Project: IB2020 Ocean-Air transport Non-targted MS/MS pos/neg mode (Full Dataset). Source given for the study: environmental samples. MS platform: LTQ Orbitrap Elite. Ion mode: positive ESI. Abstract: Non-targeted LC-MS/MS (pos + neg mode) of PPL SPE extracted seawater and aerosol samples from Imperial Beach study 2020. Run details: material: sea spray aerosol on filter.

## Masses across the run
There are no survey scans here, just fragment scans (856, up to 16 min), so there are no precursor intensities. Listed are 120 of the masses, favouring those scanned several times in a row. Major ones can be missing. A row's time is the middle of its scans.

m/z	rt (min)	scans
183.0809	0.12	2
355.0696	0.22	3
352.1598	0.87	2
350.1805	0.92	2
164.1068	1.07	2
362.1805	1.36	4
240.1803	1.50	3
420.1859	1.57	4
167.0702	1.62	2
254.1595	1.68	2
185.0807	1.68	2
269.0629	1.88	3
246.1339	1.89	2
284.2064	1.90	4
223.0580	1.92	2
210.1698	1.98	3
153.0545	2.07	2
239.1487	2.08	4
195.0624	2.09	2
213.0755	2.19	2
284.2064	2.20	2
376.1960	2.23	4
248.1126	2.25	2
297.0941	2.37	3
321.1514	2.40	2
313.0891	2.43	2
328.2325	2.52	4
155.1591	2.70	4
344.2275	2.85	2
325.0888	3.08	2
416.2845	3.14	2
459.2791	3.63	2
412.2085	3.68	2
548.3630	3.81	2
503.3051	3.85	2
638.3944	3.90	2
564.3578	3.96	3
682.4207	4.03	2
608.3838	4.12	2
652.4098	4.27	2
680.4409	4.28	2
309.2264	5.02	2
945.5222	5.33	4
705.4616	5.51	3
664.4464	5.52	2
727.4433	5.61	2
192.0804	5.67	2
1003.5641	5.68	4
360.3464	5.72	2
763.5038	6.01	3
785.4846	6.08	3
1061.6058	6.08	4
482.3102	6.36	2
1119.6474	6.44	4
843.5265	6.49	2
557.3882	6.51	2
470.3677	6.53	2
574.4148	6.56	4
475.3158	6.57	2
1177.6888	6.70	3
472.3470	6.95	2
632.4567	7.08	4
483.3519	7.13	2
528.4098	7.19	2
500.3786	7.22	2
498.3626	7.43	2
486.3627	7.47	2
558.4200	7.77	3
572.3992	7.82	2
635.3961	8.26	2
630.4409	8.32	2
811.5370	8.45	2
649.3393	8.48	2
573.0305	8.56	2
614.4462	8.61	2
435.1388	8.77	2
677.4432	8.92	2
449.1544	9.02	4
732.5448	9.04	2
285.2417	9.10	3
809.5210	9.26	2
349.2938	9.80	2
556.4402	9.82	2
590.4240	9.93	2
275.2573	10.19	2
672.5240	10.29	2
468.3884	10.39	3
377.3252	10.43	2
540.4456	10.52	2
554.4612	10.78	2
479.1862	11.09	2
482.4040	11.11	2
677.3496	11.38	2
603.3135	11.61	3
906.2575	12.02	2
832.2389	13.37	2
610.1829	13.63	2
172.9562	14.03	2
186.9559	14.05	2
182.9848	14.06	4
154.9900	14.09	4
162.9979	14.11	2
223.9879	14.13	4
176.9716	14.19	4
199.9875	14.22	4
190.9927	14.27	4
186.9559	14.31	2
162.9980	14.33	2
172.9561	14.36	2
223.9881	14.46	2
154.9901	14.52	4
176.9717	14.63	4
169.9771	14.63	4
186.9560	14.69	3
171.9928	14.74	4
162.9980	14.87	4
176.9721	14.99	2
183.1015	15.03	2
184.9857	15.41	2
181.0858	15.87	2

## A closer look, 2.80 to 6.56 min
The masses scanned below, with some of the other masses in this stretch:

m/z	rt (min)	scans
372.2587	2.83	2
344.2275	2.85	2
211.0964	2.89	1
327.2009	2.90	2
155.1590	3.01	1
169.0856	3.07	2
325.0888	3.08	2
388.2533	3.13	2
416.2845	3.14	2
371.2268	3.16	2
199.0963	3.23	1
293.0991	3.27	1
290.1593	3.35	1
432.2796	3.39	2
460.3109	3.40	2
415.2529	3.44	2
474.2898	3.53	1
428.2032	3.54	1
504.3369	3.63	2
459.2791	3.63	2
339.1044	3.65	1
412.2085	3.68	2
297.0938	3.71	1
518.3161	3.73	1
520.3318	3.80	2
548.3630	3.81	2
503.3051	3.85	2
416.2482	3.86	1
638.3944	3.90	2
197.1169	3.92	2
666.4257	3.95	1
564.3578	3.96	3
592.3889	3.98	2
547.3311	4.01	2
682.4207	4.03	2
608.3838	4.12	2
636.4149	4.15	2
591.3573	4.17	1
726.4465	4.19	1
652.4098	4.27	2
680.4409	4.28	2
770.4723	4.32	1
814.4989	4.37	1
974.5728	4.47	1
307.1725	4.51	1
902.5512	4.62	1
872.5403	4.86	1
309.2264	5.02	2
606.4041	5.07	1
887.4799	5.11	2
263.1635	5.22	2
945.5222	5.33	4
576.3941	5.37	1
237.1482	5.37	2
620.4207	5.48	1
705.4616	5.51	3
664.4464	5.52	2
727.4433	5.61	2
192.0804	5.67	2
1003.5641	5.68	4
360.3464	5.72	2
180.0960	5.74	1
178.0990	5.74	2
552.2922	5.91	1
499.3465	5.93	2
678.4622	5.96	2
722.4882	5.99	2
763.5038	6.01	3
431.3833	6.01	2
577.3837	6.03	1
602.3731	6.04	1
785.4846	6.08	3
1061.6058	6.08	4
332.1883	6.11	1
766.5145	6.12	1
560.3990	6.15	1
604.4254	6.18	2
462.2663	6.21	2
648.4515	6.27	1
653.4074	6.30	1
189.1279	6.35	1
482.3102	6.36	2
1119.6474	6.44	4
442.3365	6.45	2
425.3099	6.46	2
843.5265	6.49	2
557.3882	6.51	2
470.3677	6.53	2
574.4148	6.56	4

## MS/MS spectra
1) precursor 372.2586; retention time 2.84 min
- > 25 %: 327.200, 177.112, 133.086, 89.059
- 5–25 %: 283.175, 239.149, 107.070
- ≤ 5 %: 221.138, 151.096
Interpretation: C16H38NO8+; most likely C16H34O8 as [M+NH4]+. No structure assigned.
Structure candidates for C16H34O8 [M+NH4]+, most likely first:
- CCOCCOCCOCCOCCOCCOCCOCCO: 20%
- other: 80%
Peaks:
- 327.200: C14H31O8+ (C2H7N lost)
- 283.175: C12H27O7+ (C4H11NO lost)
- 239.149: C10H23O6+ (C6H15NO2 lost)
- 177.112: C8H17O4+
- 133.086: C6H13O3+
- 107.070: C4H11O3+
- 89.059: C4H9O2+

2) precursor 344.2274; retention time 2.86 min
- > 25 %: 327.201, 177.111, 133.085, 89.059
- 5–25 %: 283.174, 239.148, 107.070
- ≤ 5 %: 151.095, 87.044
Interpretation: C14H30O8, seen as [M+NH4]+; assigned to heptaethylene glycol, OCCOCCOCCOCCOCCOCCOCCO. Class: Organooxygen compounds.
Structure candidates for C14H30O8 [M+NH4]+, most likely first:
- heptaethylene glycol, OCCOCCOCCOCCOCCOCCOCCO: 96%
- other: 4%
Peaks:
- 327.201: C14H31O8+ (NH3 lost)
- 283.174: C12H27O7+ (piece *OCCOCCOCCOCCOCCOCCO)
- 239.148: C10H23O6+ (piece *OCCOCCOCCOCCOCCO)
- 177.111: C8H17O4+ (piece *CCOCCOCCOCCO)
- 133.085: C6H13O3+ (piece *CCOCCOCCO)
- 107.070: C4H11O3+ (piece *OCCOCCO)
- 89.059: C4H9O2+ (piece *CCOCCO)
- 87.044: C4H7O2+

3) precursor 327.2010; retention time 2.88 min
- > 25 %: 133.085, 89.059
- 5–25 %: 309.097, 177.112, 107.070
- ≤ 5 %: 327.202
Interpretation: Elutes with scan 2, and together they fit one molecule, C14H30O8, as [M+NH4]+ there and [M+H]+ here. So this ion is probably C14H31O8+.
Peaks:
- 327.202: C14H31O8+ (precursor)
- 177.112: C8H17O4+ (C6H14O4 lost)
- 133.085: C6H13O3+ (C8H18O5 lost)
- 107.070: C4H11O3+
- 89.059: C4H9O2+

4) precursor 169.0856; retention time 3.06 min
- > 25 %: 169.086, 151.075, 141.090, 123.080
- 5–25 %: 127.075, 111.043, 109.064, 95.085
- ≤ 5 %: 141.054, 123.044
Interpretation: C9H13O3+; most likely C9H12O3 as [M+H]+. No structure assigned.
Structure candidates for C9H12O3 [M+H]+, most likely first:
- 3-methyl-2-(3-oxobutyl)-2H-furan-5-one, CC(=O)CCC1OC(=O)C=C1C: 13%
- 3,5-dimethyl-5-(2-oxopropyl)furan-2-one, CC(=O)CC1(C)C=C(C)C(=O)O1: 4%
- 8-oxaspiro[4.5]decane-7,9-dione, O=C1CC2(CCCC2)CC(=O)O1: 3%
- other: 80%
Peaks:
- 169.086: C9H13O3+ (precursor)
- 151.075: C9H11O2+ (H2O lost)
- 141.090: C8H13O2+ (CO lost)
- 141.054: C7H9O3+ (C2H4 lost)
- 127.075: C7H11O2+ (C2H2O lost)
- 123.080: C8H11O+ (CH2O2 lost)
- 123.044: C7H7O2+ (C2H6O lost)
- 111.043: C6H7O2+ (C3H6O lost)
- 109.064: C7H9O+ (C2H4O2 lost)
- 95.085: C7H11+ (C2H2O3 lost)

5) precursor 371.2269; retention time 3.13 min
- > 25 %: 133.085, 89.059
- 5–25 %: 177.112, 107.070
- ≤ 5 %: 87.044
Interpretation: Composition C16H35O9+; not identified further. Class: Organooxygen compounds.
Peaks:
- 177.112: C8H17O4+ (C8H18O5 lost)
- 133.085: C6H13O3+
- 107.070: C4H11O3+
- 89.059: C4H9O2+

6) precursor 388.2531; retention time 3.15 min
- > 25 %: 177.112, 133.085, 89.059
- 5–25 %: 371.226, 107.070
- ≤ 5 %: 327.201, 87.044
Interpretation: C16H34O9, seen as [M+NH4]+; assigned to Octaethylene glycol, OCCOCCOCCOCCOCCOCCOCCOCCO. Class: Organooxygen compounds.
Structure candidates for C16H34O9 [M+NH4]+, most likely first:
- Octaethylene glycol, OCCOCCOCCOCCOCCOCCOCCOCCO: 90%
- other: 10%
Peaks:
- 371.226: C16H35O9+ (NH3 lost)
- 327.201: C14H31O8+ (piece *OCCOCCOCCOCCOCCOCCOCCO)
- 177.112: C8H17O4+ (piece *CCOCCOCCOCCO)
- 133.085: C6H13O3+ (piece *CCOCCOCCO)
- 107.070: C4H11O3+ (piece *OCCOCCO)
- 89.059: C4H9O2+ (piece *CCOCCO)

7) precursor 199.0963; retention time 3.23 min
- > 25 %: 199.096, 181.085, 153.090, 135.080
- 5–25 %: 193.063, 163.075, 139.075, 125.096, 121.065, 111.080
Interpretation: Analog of Terrein (CC=CC1=CC(=O)C(O)C1O); mass difference +44.0262, +C2H4O. So [M+H]+ of C10H14O4. The formula is firmer than the structure.
Peaks:
- 199.096: C10H15O4+ (precursor)
- 181.085: C10H13O3+ (H2O lost)
- 163.075: C10H11O2+ (2 H2O lost)
- 153.090: C9H13O2+ (CH2O2 lost)
- 139.075: C8H11O2+ (C2H4O2 lost)
- 135.080: C9H11O+ (CH2O2 + H2O lost)
- 125.096: C8H13O+ (C2H2O3 lost)

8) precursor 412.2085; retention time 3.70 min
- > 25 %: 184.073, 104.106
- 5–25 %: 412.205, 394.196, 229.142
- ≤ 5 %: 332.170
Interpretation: A weak lead: LPC 9:1;O, C17H34NO8P, [M+H]+.
Peaks:
- 412.205: C17H35NO8P+ (precursor)
- 394.196: C17H33NO7P+ (H2O lost)
- 229.142: C12H21O4+ (C5H14NO4P lost)
- 184.073: C5H15NO4P+
- 104.106: C5H14NO+

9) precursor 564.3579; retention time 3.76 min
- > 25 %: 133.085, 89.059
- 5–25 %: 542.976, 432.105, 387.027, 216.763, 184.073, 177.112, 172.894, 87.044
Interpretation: C24H50O13, seen as [M+NH4]+; assigned to dodecaethylene glycol, OCCOCCOCCOCCOCCOCCOCCOCCOCCOCCOCCOCCO. Class: Organooxygen compounds.
Structure candidates for C24H50O13 [M+NH4]+, most likely first:
- dodecaethylene glycol, OCCOCCOCCOCCOCCOCCOCCOCCOCCOCCOCCOCCO: 93%
- other: 7%
Peaks:
- 177.112: C8H17O4+ (piece *CCOCCOCCOCCO)
- 133.085: C6H13O3+ (piece *CCOCCOCCO)
- 89.059: C4H9O2+ (piece *CCOCCO)
- 87.044: C4H7O2+

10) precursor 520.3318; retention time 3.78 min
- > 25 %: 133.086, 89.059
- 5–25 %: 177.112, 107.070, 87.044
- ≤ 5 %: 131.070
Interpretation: C22H46O12, seen as [M+NH4]+. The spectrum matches undecaethylene glycol, C(COCCOCCOCCOCCOCCOCCOCCOCCOCCO)OCCO (MSI level 2). Belongs to Organooxygen compounds.
Peaks:
- 177.112: C8H17O4+ (piece *CCOCCOCCOCCO)
- 133.086: C6H13O3+ (piece *CCOCCOCCO)
- 131.070: C6H11O3+
- 89.059: C4H9O2+ (piece *CCOCCO)
- 87.044: C4H7O2+

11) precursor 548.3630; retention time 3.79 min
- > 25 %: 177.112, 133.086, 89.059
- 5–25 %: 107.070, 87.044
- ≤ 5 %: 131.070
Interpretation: C24H54NO12+; most likely C24H50O12 as [M+NH4]+. No structure assigned. Class: Organooxygen compounds.
Structure candidates for C24H50O12 [M+NH4]+, most likely first:
- CCOCCOCCOCCOCCOCCOCCOCCOCCOCCOCCOCCO (in silico): 13%
- other: 87%
Peaks:
- 177.112: C8H17O4+
- 133.086: C6H13O3+
- 131.070: C6H11O3+
- 107.070: C4H11O3+
- 89.059: C4H9O2+
- 87.044: C4H7O2+

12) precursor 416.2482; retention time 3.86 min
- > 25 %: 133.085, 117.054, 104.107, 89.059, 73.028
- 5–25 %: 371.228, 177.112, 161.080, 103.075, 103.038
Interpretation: Composition C17H38NO10+; not identified further.
Peaks:
- 177.112: C8H17O4+
- 161.080: C7H13O4+
- 133.085: C6H13O3+
- 117.054: C5H9O3+
- 103.075: C5H11O2+
- 103.038: C4H7O3+
- 89.059: C4H9O2+
- 73.028: C3H5O2+

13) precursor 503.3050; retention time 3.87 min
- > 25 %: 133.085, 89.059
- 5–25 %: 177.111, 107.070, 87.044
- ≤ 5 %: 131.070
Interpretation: Elutes with scan 10, and together they fit one molecule, C22H46O12, as [M+NH4]+ there and [M+H]+ here. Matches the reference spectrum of undecaethylene glycol. Formula C22H46O12, ion [M+H]+, structure OCCOCCOCCOCCOCCOCCOCCOCCOCCOCCOCCO.
Peaks:
- 177.111: C8H17O4+ (piece *CCOCCOCCOCCO)
- 133.085: C6H13O3+ (piece *CCOCCOCCO)
- 131.070: C6H11O3+
- 107.070: C4H11O3+ (piece *OCCOCCO)
- 89.059: C4H9O2+ (piece *CCOCCO)
- 87.044: C4H7O2+

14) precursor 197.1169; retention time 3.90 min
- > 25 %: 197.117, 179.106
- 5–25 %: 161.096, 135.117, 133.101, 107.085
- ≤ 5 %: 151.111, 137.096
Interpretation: [M+H]+, C11H16O3, CC1(C)CC(O)CC2(C)OC(=O)C=C12, Loliolide [level 2].
Peaks:
- 197.117: C11H17O3+ (precursor)
- 179.106: C11H15O2+ (H2O lost)
- 161.096: C11H13O+ (2 H2O lost)
- 151.111: C10H15O+ (CH2O2 lost)
- 137.096: C9H13O+ (C2H4O2 lost)
- 135.117: C10H15+ (CH2O3 lost)
- 133.101: C10H13+ (CH2O2 + H2O lost)
- 107.085: C8H11+ (C3H6O3 lost)

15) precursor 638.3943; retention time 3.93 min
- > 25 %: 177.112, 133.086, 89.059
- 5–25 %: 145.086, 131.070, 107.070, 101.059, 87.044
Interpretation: C27H60NO15+; most likely C27H56O15 as [M+NH4]+. No structure assigned. Class: Glycerolipids.
Structure candidates for C27H56O15 [M+NH4]+, most likely first:
- OCCOCCOCCOCCOCCOCCOCCOCCOCCOCCOCCOCOCCOCCO: 11%
- OCCOCCOCCOCCOCCOCCOCC(O)COCCOCCOCCOCCOCCOCCO (in silico): 10%
- other: 79%
Peaks:
- 177.112: C8H17O4+
- 145.086: C7H13O3+
- 133.086: C6H13O3+
- 131.070: C6H11O3+
- 107.070: C4H11O3+
- 101.059: C5H9O2+
- 89.059: C4H9O2+
- 87.044: C4H7O2+

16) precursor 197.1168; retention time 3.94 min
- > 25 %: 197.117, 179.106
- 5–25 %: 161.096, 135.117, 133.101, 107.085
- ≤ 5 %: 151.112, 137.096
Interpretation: Loliolide, C11H16O3, [M+H]+, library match (level 2). SMILES CC1(C)CC(O)CC2(C)OC(=O)C=C12.
Peaks:
- 197.117: C11H17O3+ (precursor)
- 179.106: C11H15O2+ (H2O lost)
- 161.096: C11H13O+ (2 H2O lost)
- 151.112: C10H15O+ (CH2O2 lost)
- 137.096: C9H13O+ (C2H4O2 lost)
- 135.117: C10H15+ (CH2O3 lost)
- 133.101: C10H13+ (CH2O2 + H2O lost)
- 107.085: C8H11+ (C3H6O3 lost)

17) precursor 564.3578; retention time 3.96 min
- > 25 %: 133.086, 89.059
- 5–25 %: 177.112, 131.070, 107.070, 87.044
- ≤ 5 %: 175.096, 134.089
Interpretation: [M+NH4]+ of C24H50O13. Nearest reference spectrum dodecaethylene glycol, OCCOCCOCCOCCOCCOCCOCCOCCOCCOCCOCCOCCO; the fit is partial, so an isomer is as likely. Belongs to Organic oxygen compounds > Organooxygen compounds.
Peaks:
- 177.112: C8H17O4+
- 175.096: C8H15O4+
- 133.086: C6H13O3+
- 131.070: C6H11O3+
- 89.059: C4H9O2+
- 87.044: C4H7O2+

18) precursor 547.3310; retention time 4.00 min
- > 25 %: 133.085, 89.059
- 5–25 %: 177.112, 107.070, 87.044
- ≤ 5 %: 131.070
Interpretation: This mass peaks at the same time as that of scan 9, and together they fit one molecule, C24H50O13, as [M+NH4]+ there and [M+H]+ here. [M+H]+ of C24H50O13, probably dodecaethylene glycol, OCCOCCOCCOCCOCCOCCOCCOCCOCCOCCOCCOCCO. Class: Organooxygen compounds.
Structure candidates for C24H50O13 [M+H]+, most likely first:
- dodecaethylene glycol, OCCOCCOCCOCCOCCOCCOCCOCCOCCOCCOCCOCCO: 84%
- other: 16%
Peaks:
- 177.112: C8H17O4+ (piece *CCOCCOCCOCCO)
- 133.085: C6H13O3+ (piece *CCOCCOCCO)
- 107.070: C4H11O3+ (piece *OCCOCCO)
- 89.059: C4H9O2+ (piece *CCOCCO)
- 87.044: C4H7O2+

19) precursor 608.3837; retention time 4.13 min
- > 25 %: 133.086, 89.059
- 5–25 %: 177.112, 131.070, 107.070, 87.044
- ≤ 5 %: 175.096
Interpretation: C26H54O14, seen as [M+NH4]+; assigned to HO-PEG13-OH, OCCOCCOCCOCCOCCOCCOCCOCCOCCOCCOCCOCCOCCO. Class: Organooxygen compounds.
Structure candidates for C26H54O14 [M+NH4]+, most likely first:
- HO-PEG13-OH, OCCOCCOCCOCCOCCOCCOCCOCCOCCOCCOCCOCCOCCO: 96%
- other: 4%
Peaks:
- 177.112: C8H17O4+ (piece *CCOCCOCCOCCO)
- 133.086: C6H13O3+ (piece *CCOCCOCCO)
- 131.070: C6H11O3+
- 107.070: C4H11O3+ (piece *OCCOCCO)
- 89.059: C4H9O2+ (piece *CCOCCO)
- 87.044: C4H7O2+

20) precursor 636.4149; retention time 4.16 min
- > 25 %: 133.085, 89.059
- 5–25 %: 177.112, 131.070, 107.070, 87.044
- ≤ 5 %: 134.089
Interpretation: C28H62NO14+; most likely C28H58O14 as [M+NH4]+. No structure assigned. Class: Organooxygen compounds.
Structure candidates for C28H58O14 [M+NH4]+, most likely first:
- CCOCCOCCOCCOCCOCCOCCOCCOCCOCCOCCOCCOCCOCCO: 19%
- OCCOCCOCCOCCOCCOCCOCCCCOCCOCCOCCOCCOCCOCCO (in silico): 13%
- other: 68%
Peaks:
- 177.112: C8H17O4+
- 133.085: C6H13O3+
- 131.070: C6H11O3+
- 107.070: C4H11O3+
- 89.059: C4H9O2+
- 87.044: C4H7O2+

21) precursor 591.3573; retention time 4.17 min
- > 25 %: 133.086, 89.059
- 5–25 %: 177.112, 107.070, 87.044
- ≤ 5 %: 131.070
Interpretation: Comes out with scan 19, and together they fit one molecule, C26H54O14, as [M+NH4]+ there and [M+H]+ here. Putatively HO-PEG13-OH (C26H54O14, [M+H]+): OCCOCCOCCOCCOCCOCCOCCOCCOCCOCCOCCOCCOCCO.
Peaks:
- 177.112: C8H17O4+ (piece *CCOCCOCCOCCO)
- 133.086: C6H13O3+ (piece *CCOCCOCCO)
- 131.070: C6H11O3+
- 89.059: C4H9O2+ (piece *CCOCCO)
- 87.044: C4H7O2+

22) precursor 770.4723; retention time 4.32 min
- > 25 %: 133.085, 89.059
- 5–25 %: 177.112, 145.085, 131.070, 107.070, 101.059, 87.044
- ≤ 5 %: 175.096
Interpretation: Ion formula probably C33H72NO18+.
Peaks:
- 177.112: C8H17O4+
- 145.085: C7H13O3+
- 133.085: C6H13O3+
- 131.070: C6H11O3+
- 107.070: C4H11O3+
- 101.059: C5H9O2+
- 89.059: C4H9O2+
- 87.044: C4H7O2+

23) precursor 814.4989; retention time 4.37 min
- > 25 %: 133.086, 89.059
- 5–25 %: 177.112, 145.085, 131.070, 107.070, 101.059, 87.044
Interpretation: C35H76NO19+; most likely C35H72O19 as [M+NH4]+. No structure assigned.
Structure candidates for C35H72O19 [M+NH4]+, most likely first:
- OCCOCCOCCOCCOCCOCCOCCOCCOCCOCCOCCOCCOCCOCCOCCOCCOCC(O)CO (in silico): 8%
- OCCOCCOCCOCCOCC(COCCOCCOCCO)(COCCOCCOCCOCCO)COCCOCCOCCOCCO: 5%
- other: 87%
Peaks:
- 177.112: C8H17O4+
- 145.085: C7H13O3+
- 133.086: C6H13O3+
- 131.070: C6H11O3+
- 107.070: C4H11O3+
- 101.059: C5H9O2+
- 89.059: C4H9O2+
- 87.044: C4H7O2+

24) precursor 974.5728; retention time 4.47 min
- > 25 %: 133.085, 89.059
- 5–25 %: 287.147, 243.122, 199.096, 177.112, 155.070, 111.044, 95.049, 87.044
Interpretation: Fragments with one fitting formula: 155.070 C8H11O3+, 133.085 C6H13O3+, 111.044 C6H7O2+, 95.049 C6H7O+, 89.059 C4H9O2+, 87.044 C4H7O2+.

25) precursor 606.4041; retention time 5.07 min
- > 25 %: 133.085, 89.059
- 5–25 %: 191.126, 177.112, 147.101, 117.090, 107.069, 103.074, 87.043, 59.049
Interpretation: C27H60NO13+; most likely C27H56O13 as [M+NH4]+. No structure assigned.
Peaks:
- 177.112: C8H17O4+
- 147.101: C7H15O3+
- 133.085: C6H13O3+
- 117.090: C6H13O2+
- 107.069: C4H11O3+
- 103.074: C5H11O2+
- 89.059: C4H9O2+
- 87.043: C4H7O2+
- 59.049: C3H7O+

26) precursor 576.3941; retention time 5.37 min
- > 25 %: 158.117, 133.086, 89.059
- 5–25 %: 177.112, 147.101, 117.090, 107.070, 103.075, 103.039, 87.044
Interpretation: Composition C26H58NO12+; not identified further. Class: Organooxygen compounds.
Peaks:
- 177.112: C8H17O4+
- 158.117: C8H16NO2+
- 147.101: C7H15O3+
- 133.086: C6H13O3+
- 117.090: C6H13O2+
- 107.070: C4H11O3+
- 103.075: C5H11O2+
- 103.039: C4H7O3+
- 89.059: C4H9O2+
- 87.044: C4H7O2+

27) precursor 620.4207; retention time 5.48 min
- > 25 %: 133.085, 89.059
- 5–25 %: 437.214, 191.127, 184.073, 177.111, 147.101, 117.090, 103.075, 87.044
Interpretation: C28H62NO13+; most likely C28H58O13 as [M+NH4]+. No structure assigned. Class: Organooxygen compounds.
Peaks:
- 191.127: C9H19O4+
- 177.111: C8H17O4+
- 147.101: C7H15O3+
- 133.085: C6H13O3+
- 117.090: C6H13O2+
- 103.075: C5H11O2+
- 89.059: C4H9O2+
- 87.044: C4H7O2+

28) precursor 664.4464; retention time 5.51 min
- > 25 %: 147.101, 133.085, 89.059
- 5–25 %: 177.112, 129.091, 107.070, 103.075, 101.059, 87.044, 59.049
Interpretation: C30H66NO14+; most likely C30H62O14 as [M+NH4]+. No structure assigned. Class: Organooxygen compounds.
Peaks:
- 177.112: C8H17O4+
- 147.101: C7H15O3+
- 133.085: C6H13O3+
- 129.091: C7H13O2+
- 107.070: C4H11O3+
- 103.075: C5H11O2+
- 101.059: C5H9O2+
- 89.059: C4H9O2+
- 87.044: C4H7O2+
- 59.049: C3H7O+

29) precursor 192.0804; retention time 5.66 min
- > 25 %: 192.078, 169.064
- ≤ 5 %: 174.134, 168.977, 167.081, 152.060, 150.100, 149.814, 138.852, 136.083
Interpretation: No confident match or formula.

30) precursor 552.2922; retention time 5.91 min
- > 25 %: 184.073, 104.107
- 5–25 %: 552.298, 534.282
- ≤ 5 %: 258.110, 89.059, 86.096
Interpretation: Tentative formulas, best first: C30H43NNaO7+, score 0.83. The first would be C30H43NO7 as [M+Na]+. Under C30H43NNaO7+: assigned product ions: 534.282 C30H41NNaO6+, 104.107 C5H14NO+.

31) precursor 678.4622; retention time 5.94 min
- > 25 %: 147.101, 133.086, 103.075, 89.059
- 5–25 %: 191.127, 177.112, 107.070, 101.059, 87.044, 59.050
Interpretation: C31H68NO14+; most likely C31H64O14 as [M+NH4]+. No structure assigned. Class: Organooxygen compounds.
Peaks:
- 191.127: C9H19O4+
- 177.112: C8H17O4+
- 147.101: C7H15O3+
- 133.086: C6H13O3+
- 107.070: C4H11O3+
- 103.075: C5H11O2+
- 101.059: C5H9O2+
- 89.059: C4H9O2+
- 87.044: C4H7O2+
- 59.050: C3H7O+

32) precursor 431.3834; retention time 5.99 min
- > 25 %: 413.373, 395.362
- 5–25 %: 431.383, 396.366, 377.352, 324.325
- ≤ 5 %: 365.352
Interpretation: C24H51N2O4+; most likely C24H50N2O4 as [M+H]+. No structure assigned.
Peaks:
- 431.383: C24H51N2O4+ (precursor)
- 413.373: C24H49N2O3+ (H2O lost)
- 395.362: C24H47N2O2+ (2 H2O lost)
- 377.352: C24H45N2O+ (3 H2O lost)
- 324.325: C21H42NO+ (C3H9NO3 lost)

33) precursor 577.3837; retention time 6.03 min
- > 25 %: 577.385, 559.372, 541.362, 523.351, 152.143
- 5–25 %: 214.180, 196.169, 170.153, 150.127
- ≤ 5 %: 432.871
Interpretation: Ion formula probably C32H53N2O7+.
Peaks:
- 577.385: C32H53N2O7+ (precursor)
- 559.372: C32H51N2O6+ (H2O lost)
- 541.362: C32H49N2O5+ (2 H2O lost)
- 523.351: C32H47N2O4+ (3 H2O lost)
- 214.180: C12H24NO2+
- 196.169: C12H22NO+
- 170.153: C10H20NO+
- 152.143: C10H18N+
- 150.127: C10H16N+

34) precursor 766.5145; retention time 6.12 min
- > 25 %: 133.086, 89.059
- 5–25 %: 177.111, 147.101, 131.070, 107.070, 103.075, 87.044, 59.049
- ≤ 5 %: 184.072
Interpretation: C35H76NO16+; most likely C35H72O16 as [M+NH4]+. No structure assigned.
Peaks:
- 177.111: C8H17O4+
- 147.101: C7H15O3+
- 133.086: C6H13O3+
- 131.070: C6H11O3+
- 107.070: C4H11O3+
- 103.075: C5H11O2+
- 89.059: C4H9O2+
- 87.044: C4H7O2+
- 59.049: C3H7O+

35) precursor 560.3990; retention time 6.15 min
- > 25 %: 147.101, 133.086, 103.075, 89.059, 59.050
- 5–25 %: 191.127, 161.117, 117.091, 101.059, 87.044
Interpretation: C26H58NO11+; most likely C26H54O11 as [M+NH4]+. No structure assigned. Class: Organooxygen compounds.
Peaks:
- 191.127: C9H19O4+
- 161.117: C8H17O3+
- 147.101: C7H15O3+
- 133.086: C6H13O3+
- 117.091: C6H13O2+
- 103.075: C5H11O2+
- 101.059: C5H9O2+
- 89.059: C4H9O2+
- 87.044: C4H7O2+
- 59.050: C3H7O+

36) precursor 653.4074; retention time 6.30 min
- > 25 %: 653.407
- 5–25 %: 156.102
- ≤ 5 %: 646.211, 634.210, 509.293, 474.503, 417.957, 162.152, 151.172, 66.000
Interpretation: Composition C30H62NaO13+; not identified further. This ion alone may not settle the call.

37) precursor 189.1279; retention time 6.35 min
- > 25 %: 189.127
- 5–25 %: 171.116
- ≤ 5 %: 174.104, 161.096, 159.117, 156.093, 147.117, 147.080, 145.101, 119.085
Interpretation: Composition C13H17O+; not identified further.
Peaks:
- 189.127: C13H17O+ (precursor)
- 171.116: C13H15+ (H2O lost)
- 161.096: C11H13O+ (C2H4 lost)
- 159.117: C12H15+ (CH2O lost)
- 156.093: C12H12+•
- 147.117: C11H15+ (C2H2O lost)
- 147.080: C10H11O+ (C3H6 lost)
- 145.101: C11H13+ (C2H4O lost)
- 119.085: C9H11+ (C4H6O lost)

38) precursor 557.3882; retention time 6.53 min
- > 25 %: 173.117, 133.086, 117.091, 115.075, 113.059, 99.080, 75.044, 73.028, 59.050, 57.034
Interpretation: Composition C27H57O11+; not identified further.
Peaks:
- 173.117: C9H17O3+
- 133.086: C6H13O3+
- 117.091: C6H13O2+
- 115.075: C6H11O2+
- 113.059: C6H9O2+
- 99.080: C6H11O+
- 75.044: C3H7O2+
- 73.028: C3H5O2+
- 59.050: C3H7O+
- 57.034: C3H5O+

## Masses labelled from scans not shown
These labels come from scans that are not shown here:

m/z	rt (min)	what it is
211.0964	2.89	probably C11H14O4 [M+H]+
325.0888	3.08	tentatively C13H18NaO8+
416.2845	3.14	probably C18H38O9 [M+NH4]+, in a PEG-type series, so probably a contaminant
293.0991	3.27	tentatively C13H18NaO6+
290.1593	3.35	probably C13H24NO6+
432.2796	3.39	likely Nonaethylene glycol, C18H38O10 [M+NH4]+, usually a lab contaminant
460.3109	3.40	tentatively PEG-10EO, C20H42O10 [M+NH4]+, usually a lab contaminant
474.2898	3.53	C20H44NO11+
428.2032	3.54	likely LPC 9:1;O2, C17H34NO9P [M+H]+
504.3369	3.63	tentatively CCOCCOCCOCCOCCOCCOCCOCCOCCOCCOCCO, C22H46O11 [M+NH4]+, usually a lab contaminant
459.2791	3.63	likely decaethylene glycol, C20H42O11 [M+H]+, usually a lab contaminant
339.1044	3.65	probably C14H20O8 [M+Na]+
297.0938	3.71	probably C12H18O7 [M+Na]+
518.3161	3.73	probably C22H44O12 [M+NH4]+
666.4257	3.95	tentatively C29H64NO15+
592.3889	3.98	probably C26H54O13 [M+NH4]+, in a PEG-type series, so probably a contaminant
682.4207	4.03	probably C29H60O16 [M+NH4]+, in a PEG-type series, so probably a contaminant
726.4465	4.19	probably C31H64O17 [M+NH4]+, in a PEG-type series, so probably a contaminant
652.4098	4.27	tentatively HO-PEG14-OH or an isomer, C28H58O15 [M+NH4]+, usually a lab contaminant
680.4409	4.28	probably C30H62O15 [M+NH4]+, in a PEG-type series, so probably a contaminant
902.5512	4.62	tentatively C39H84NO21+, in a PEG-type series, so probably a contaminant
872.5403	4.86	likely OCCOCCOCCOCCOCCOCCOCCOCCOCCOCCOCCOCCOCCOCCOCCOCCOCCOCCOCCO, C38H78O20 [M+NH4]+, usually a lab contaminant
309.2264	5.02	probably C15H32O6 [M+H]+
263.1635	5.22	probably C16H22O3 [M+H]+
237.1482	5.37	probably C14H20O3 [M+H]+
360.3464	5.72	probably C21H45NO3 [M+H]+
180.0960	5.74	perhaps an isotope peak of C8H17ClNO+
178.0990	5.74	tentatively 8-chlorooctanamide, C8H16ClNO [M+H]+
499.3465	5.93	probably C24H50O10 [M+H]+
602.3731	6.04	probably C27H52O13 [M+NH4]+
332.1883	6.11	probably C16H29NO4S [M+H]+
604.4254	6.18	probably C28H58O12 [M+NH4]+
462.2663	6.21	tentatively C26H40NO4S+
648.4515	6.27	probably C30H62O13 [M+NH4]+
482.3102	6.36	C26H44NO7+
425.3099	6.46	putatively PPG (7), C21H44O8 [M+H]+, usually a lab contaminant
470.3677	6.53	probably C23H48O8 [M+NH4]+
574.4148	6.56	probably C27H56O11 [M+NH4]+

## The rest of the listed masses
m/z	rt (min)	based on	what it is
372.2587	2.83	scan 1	probably C16H34O8 [M+NH4]+, in a PEG-type series, so probably a contaminant
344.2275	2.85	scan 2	heptaethylene glycol, C14H30O8 [M+NH4]+, usually a lab contaminant
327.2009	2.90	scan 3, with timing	probably [M+H]+ of the molecule that gives 344.2275 (heptaethylene glycol), usually a lab contaminant
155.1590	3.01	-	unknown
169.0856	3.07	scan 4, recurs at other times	probably C9H12O3 [M+H]+ (perhaps background, or a peak's tail)
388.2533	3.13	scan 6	Octaethylene glycol, C16H34O9 [M+NH4]+, usually a lab contaminant
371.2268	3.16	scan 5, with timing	probably [M+H]+ of the molecule that gives 388.2533 (Octaethylene glycol), usually a lab contaminant
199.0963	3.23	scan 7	probably C10H14O4 [M+H]+
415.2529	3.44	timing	probably [M+H]+ of the molecule that gives 432.2796 (likely Nonaethylene glycol), usually a lab contaminant
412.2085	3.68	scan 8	tentatively LPC 9:1;O, C17H34NO8P [M+H]+
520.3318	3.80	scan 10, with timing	probably [M+NH4]+ of the molecule that gives 503.3051 (putatively undecaethylene glycol), usually a lab contaminant
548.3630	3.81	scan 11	probably C24H50O12 [M+NH4]+, in a PEG-type series, so probably a contaminant
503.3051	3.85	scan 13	putatively undecaethylene glycol, C22H46O12 [M+H]+, usually a lab contaminant
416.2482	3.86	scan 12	C17H38NO10+
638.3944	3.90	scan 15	probably C27H56O15 [M+NH4]+, in a PEG-type series, so probably a contaminant
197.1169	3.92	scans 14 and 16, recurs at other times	putatively Loliolide, C11H16O3 [M+H]+ (perhaps background, or a peak's tail)
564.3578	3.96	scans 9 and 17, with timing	probably [M+NH4]+ of the molecule that gives 547.3311 (likely dodecaethylene glycol), usually a lab contaminant
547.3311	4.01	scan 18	likely dodecaethylene glycol, C24H50O13 [M+H]+, usually a lab contaminant
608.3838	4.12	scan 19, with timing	probably [M+NH4]+ of the molecule that gives 591.3573 (putatively HO-PEG13-OH), usually a lab contaminant
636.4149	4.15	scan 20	probably C28H58O14 [M+NH4]+, in a PEG-type series, so probably a contaminant
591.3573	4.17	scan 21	putatively HO-PEG13-OH, C26H54O14 [M+H]+, usually a lab contaminant
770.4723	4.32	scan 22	tentatively C33H72NO18+, in a PEG-type series, so probably a contaminant
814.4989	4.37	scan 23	probably C35H72O19 [M+NH4]+, in a PEG-type series, so probably a contaminant
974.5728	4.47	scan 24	unknown
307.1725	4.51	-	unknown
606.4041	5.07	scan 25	probably C27H56O13 [M+NH4]+
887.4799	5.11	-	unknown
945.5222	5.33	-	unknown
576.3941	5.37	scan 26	C26H58NO12+
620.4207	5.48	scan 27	probably C28H58O13 [M+NH4]+
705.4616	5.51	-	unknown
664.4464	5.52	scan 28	probably C30H62O14 [M+NH4]+
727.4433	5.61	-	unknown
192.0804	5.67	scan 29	unknown
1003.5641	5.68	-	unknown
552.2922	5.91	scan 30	unknown
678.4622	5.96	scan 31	probably C31H64O14 [M+NH4]+
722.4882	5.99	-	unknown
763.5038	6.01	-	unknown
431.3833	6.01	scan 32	probably C24H50N2O4 [M+H]+
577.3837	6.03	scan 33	tentatively C32H53N2O7+
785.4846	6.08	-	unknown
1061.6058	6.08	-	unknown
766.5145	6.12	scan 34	probably C35H72O16 [M+NH4]+
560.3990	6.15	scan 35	probably C26H54O11 [M+NH4]+
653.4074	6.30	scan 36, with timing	probably [M+Na]+ of the molecule that gives 648.4515 (C30H62O13)
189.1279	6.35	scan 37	C13H17O+
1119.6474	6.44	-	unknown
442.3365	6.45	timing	probably [M+NH4]+ of the molecule that gives 425.3099 (putatively PPG (7)), usually a lab contaminant
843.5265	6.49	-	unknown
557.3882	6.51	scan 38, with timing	probably [M+H]+ of the molecule that gives 574.4148 (C27H56O11)

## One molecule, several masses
- At 2.85 min, 2 masses probably come from one molecule, heptaethylene glycol (C14H30O8), usually a lab contaminant: 344.2275 [M+NH4]+ and 327.2009 [M+H]+.
- At 3.13 min, 2 masses probably come from one molecule, Octaethylene glycol (C16H34O9), usually a lab contaminant: 388.2533 [M+NH4]+ and 371.2268 [M+H]+.
- At 3.39 min, 2 masses probably come from one molecule, likely Nonaethylene glycol (C18H38O10), usually a lab contaminant: 432.2796 [M+NH4]+ and 415.2529 [M+H]+.
- At 3.85 min, 2 masses probably come from one molecule, putatively undecaethylene glycol (C22H46O12), usually a lab contaminant: 503.3051 [M+H]+ and 520.3318 [M+NH4]+.
- At 4.01 min, 2 masses probably come from one molecule, likely dodecaethylene glycol (C24H50O13), usually a lab contaminant: 547.3311 [M+H]+ and 564.3578 [M+NH4]+.
- At 4.17 min, 2 masses probably come from one molecule, putatively HO-PEG13-OH (C26H54O14), usually a lab contaminant: 591.3573 [M+H]+ and 608.3838 [M+NH4]+.
- At 6.27 min, 2 masses probably come from one molecule, C30H62O13: 648.4515 [M+NH4]+ and 653.4074 [M+Na]+.
- At 6.46 min, 2 masses probably come from one molecule, putatively PPG (7) (C21H44O8), usually a lab contaminant: 425.3099 [M+H]+ and 442.3365 [M+NH4]+.
- At 6.56 min, 2 masses probably come from one molecule, C27H56O11: 574.4148 [M+NH4]+ and 557.3882 [M+H]+.